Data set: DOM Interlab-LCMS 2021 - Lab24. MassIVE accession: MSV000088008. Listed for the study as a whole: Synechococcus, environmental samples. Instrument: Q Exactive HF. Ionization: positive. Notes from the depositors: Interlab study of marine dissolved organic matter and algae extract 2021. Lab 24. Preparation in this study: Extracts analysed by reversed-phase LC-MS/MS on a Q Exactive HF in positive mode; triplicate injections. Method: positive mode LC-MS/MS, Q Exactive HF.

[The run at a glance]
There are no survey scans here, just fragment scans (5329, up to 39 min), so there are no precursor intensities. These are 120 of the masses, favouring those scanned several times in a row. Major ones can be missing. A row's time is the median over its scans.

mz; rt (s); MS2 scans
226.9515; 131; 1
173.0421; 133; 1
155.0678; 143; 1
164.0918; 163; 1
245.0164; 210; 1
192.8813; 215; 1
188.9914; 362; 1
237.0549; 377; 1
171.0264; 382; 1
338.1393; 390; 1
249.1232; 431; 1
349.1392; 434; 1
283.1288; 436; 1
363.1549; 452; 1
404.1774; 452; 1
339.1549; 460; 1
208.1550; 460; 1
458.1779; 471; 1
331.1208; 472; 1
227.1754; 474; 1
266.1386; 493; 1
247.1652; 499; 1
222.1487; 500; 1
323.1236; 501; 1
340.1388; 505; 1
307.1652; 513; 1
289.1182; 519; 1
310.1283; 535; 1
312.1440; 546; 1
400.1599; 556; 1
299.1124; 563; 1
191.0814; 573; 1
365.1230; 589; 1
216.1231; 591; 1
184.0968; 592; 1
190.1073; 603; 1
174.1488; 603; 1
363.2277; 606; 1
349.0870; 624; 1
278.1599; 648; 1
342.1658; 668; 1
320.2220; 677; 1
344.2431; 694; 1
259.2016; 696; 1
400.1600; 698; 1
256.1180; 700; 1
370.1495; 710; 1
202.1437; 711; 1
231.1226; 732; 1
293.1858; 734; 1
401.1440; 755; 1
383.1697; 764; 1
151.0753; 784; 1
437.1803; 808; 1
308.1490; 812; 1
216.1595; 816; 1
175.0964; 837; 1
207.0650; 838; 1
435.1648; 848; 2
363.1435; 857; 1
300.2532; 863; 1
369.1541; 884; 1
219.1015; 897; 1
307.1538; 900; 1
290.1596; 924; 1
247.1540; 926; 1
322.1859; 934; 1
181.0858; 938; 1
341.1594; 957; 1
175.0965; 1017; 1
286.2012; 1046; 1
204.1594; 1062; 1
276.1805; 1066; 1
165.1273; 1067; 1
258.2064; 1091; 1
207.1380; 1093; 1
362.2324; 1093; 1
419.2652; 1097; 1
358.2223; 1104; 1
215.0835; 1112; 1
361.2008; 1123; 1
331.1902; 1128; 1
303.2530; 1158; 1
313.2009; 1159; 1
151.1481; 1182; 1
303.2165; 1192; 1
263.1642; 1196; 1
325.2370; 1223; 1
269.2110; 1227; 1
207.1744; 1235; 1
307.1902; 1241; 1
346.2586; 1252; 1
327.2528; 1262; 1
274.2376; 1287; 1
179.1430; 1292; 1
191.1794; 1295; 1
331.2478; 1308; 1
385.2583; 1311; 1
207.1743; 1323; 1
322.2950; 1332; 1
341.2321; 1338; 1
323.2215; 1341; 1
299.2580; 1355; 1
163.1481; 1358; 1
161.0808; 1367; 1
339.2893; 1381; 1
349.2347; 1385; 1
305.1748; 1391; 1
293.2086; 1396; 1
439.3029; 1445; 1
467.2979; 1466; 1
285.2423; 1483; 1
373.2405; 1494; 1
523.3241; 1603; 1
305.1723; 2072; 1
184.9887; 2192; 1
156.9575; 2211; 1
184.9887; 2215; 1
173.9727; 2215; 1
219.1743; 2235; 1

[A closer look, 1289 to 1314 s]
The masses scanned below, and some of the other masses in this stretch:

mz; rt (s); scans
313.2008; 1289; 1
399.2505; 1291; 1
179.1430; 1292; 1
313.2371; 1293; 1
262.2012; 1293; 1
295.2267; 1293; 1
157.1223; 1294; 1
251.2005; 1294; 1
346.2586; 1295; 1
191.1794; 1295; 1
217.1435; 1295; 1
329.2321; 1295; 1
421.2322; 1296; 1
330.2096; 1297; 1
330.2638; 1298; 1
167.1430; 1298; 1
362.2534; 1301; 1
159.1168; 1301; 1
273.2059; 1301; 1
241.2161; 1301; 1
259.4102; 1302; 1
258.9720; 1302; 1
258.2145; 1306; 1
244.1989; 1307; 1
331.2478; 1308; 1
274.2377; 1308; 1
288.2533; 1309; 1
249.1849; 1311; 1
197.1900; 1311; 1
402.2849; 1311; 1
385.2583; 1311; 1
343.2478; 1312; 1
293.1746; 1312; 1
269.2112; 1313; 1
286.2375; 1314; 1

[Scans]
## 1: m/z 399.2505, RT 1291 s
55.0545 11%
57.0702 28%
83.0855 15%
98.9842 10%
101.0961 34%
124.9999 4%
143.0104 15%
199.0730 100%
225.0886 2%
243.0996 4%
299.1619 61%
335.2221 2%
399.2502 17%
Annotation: Peaks explained: 299.1619 C12H28O6P+, 199.0730 C6H16O5P+, 101.0961 C6H13O+, 57.0702 C4H9+. C18H39O7P, seen as [M+H]+; assigned to Tri(butoxyethyl)phosphate, CCCCOCCOP(=O)(OCCOCCCC)OCCOCCCC. Estimated probability 0.97.
Chance of each structure for C18H39O7P [M+H]+:
- Tri(butoxyethyl)phosphate, CCCCOCCOP(=O)(OCCOCCCC)OCCOCCCC: 0.97
- not listed: 0.03

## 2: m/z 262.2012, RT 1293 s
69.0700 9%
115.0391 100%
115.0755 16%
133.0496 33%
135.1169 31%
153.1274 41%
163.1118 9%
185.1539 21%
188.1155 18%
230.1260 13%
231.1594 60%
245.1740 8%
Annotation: Peaks explained: 231.1594 C12H23O4+, 185.1539 C11H21O2+, 153.1274 C10H17O+, 135.1169 C10H15+, 133.0496 C5H9O4+, 115.0391 C5H7O3+. Likely formula C13H24O4 ([M+NH4]+, ion C13H28NO4+). Estimated probability 0.97.

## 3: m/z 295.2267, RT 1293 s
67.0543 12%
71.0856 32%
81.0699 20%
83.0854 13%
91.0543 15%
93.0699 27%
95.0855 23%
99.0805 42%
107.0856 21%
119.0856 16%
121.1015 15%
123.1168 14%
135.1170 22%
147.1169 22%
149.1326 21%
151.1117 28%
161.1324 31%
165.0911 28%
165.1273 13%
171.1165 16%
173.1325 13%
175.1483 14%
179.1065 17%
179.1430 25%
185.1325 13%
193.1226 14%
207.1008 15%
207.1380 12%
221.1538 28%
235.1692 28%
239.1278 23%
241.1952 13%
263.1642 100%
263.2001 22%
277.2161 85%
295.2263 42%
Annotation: The ion is C18H31O3+. Estimated probability 1.00.

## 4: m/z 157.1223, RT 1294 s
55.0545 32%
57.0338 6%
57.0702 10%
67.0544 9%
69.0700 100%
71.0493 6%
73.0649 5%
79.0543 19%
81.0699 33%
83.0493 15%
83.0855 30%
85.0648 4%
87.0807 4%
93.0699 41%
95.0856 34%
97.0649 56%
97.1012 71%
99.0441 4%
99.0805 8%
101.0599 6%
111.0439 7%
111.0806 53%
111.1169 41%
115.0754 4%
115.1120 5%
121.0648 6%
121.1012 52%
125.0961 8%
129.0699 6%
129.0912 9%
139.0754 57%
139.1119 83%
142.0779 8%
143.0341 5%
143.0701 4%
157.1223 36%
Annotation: Fragment formulas: 139.1119 C9H15O+, 69.0700 C5H9+. The ion is C9H17O2+. Estimated probability 1.00. Likely class: Lactones.

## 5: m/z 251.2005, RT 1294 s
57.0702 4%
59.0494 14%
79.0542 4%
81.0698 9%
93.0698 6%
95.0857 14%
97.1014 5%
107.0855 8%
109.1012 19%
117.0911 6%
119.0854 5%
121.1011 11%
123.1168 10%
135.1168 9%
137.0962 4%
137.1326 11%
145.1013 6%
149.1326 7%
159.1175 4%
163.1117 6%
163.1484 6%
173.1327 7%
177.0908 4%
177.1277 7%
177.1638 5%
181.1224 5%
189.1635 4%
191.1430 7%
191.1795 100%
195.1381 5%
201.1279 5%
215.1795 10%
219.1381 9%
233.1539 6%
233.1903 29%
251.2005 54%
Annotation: Fragment formulas: 233.1903 C16H25O+, 191.1795 C14H23+, 109.1012 C8H13+. Likely formula C16H26O2 ([M+H]+, ion C16H27O2+). Estimated probability 0.99.

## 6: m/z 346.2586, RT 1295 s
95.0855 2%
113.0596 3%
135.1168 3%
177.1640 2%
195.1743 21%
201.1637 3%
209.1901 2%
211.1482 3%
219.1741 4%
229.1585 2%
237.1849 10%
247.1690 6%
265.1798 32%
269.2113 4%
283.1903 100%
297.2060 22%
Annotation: Fragments: 283.1903 C16H27O4+, 265.1798 C16H25O3+. The ion is C18H36NO5+. Estimated probability 1.00.

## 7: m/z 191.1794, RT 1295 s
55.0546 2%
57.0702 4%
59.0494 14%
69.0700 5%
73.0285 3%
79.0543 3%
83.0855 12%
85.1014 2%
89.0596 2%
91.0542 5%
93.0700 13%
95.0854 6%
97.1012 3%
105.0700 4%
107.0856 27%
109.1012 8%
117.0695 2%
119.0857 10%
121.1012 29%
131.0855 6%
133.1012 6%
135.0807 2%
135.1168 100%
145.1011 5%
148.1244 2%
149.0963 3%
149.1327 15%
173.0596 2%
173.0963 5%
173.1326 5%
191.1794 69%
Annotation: Assigned ions: 149.1327 C11H17+, 135.1168 C10H15+, 121.1012 C9H13+, 107.0856 C8H11+, 93.0700 C7H9+, 83.0855 C6H11+. The ion is C14H23+. Estimated probability 1.00.

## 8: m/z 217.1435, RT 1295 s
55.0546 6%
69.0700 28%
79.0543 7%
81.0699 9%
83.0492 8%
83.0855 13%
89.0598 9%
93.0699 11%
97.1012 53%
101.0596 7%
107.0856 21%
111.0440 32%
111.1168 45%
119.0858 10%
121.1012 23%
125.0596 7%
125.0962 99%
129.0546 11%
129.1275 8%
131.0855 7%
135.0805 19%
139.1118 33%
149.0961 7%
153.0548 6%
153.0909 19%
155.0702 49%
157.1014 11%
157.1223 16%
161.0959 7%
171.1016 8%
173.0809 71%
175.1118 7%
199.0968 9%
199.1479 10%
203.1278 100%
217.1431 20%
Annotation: Fragments: 203.1278 C10H19O4+, 173.0809 C8H13O4+, 125.0962 C8H13O+, 97.1012 C7H13+. Likely formula C11H20O4 ([M+H]+, ion C11H21O4+). Estimated probability 0.96.

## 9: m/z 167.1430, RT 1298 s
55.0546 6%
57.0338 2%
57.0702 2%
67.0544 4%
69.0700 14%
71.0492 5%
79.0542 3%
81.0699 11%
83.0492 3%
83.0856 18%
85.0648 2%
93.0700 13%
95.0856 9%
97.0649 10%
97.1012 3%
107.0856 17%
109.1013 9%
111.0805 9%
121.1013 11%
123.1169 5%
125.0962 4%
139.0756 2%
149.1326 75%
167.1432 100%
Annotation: Level 3: related to the [M+H-2H2O]+ ion of 12-Hydroxy lauric acid, O=C(O)CCCCCCCCCCCO, with -CH2 (-14.0157 Da). That gives C11H19O+.

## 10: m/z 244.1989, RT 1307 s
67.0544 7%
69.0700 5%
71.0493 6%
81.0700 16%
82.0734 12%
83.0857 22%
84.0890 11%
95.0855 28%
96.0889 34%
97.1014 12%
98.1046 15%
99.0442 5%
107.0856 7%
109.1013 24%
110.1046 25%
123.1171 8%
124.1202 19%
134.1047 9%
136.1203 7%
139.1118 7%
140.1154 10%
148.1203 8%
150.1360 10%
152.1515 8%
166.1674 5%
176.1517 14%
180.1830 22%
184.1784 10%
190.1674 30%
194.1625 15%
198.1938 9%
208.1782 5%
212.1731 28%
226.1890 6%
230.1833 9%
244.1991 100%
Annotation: The ion is C14H27O3+. What was isolated is the M+1 isotope of that ion.

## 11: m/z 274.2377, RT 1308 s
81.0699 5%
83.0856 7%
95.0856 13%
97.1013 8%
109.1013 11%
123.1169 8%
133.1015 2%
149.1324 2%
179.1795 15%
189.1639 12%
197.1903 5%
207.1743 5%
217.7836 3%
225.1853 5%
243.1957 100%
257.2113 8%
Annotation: Assigned product ions: 243.1957 C14H27O3+, 179.1795 C13H23+, 95.0856 C7H11+. Likely formula C15H28O3 ([M+NH4]+, ion C15H32NO3+). Estimated probability 0.99.

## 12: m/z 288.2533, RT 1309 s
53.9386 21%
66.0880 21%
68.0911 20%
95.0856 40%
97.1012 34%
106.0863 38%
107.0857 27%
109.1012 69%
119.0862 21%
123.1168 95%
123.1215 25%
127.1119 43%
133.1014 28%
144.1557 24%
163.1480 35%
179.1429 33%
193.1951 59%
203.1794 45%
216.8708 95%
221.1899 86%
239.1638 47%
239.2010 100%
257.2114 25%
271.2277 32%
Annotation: Assigned product ions: 239.2010 C15H27O2+, 221.1899 C15H25O+, 203.1794 C15H23+, 193.1951 C14H25+, 123.1168 C9H15+, 109.1012 C8H13+. The ion is C16H34NO3+. Estimated probability 1.00.

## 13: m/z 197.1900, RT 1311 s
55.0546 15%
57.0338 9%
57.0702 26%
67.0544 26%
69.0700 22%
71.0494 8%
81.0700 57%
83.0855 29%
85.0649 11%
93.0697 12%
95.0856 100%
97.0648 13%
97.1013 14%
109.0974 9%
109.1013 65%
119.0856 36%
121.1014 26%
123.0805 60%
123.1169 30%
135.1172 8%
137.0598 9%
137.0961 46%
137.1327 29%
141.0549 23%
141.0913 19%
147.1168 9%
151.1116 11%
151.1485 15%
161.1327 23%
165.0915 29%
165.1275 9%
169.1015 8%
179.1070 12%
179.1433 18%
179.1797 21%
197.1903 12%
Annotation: Fragments: 109.1013 C8H13+, 95.0856 C7H11+, 81.0700 C6H9+. Likely formula C13H24O ([M+H]+, ion C13H25O+). Estimated probability 0.88.

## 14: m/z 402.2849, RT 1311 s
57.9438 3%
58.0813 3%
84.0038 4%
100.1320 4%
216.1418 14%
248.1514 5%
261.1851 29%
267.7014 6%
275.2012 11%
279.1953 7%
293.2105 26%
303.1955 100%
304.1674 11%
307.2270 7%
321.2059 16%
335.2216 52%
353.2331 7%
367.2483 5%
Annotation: Fragments: 335.2216 C20H31O4+, 321.2059 C19H29O4+, 303.1955 C19H27O3+, 293.2105 C18H29O3+. Likely formula C21H36O6 ([M+NH4]+, ion C21H40NO6+). Estimated probability 0.96.

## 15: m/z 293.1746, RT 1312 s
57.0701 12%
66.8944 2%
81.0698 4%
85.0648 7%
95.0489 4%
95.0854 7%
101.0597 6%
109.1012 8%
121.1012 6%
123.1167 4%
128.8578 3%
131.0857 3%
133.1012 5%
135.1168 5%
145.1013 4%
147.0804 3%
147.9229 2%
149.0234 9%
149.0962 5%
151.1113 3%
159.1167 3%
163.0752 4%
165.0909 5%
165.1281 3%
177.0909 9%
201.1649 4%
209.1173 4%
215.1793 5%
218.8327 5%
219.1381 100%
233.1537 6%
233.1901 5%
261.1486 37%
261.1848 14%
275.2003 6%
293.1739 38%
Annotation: Fragment formulas: 261.1486 C16H21O3+, 219.1381 C14H19O2+. The ion is C17H25O4+. Estimated probability 1.00.

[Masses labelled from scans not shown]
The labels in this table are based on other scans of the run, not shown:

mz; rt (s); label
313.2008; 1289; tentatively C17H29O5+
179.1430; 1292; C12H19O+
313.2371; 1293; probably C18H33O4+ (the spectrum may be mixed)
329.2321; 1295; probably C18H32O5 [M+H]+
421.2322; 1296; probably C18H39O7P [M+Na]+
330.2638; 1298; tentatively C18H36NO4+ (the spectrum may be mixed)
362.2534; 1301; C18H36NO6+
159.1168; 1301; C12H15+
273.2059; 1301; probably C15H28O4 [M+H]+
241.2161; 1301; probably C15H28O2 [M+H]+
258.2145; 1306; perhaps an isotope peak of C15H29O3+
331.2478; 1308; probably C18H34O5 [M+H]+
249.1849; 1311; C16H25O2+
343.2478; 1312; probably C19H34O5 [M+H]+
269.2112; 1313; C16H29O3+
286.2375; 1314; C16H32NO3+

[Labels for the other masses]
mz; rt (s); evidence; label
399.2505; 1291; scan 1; Tri(butoxyethyl)phosphate, C18H39O7P [M+H]+, usually a lab contaminant
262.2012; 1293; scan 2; probably C13H24O4 [M+NH4]+
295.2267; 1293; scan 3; C18H31O3+
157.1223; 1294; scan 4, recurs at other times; C9H17O2+ (perhaps background, or a peak's tail)
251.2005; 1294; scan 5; probably C16H26O2 [M+H]+
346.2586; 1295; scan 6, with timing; probably [M+NH4]+ of the molecule that gives 329.2321 (C18H32O5)
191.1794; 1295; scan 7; C14H23+
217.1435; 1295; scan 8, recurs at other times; probably C11H20O4 [M+H]+ (perhaps background, or a peak's tail)
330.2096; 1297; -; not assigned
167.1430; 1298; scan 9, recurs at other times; C11H19O+ (perhaps background, or a peak's tail)
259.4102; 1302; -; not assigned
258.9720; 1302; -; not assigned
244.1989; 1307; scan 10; perhaps an isotope peak of C14H27O3+
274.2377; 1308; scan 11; probably C15H28O3 [M+NH4]+
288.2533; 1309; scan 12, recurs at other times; C16H34NO3+ (perhaps background, or a peak's tail)
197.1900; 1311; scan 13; probably C13H24O [M+H]+
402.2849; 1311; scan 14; probably C21H36O6 [M+NH4]+
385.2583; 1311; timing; probably [M+H]+ of the molecule that gives 402.2849 (C21H36O6)
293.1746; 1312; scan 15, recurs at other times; C17H25O4+ (perhaps background, or a peak's tail)

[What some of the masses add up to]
- At 1295 s, 2 masses probably come from one molecule, C18H32O5: 329.2321 [M+H]+ and 346.2586 [M+NH4]+.
- At 1311 s, 2 masses probably come from one molecule, C21H36O6: 402.2849 [M+NH4]+ and 385.2583 [M+H]+.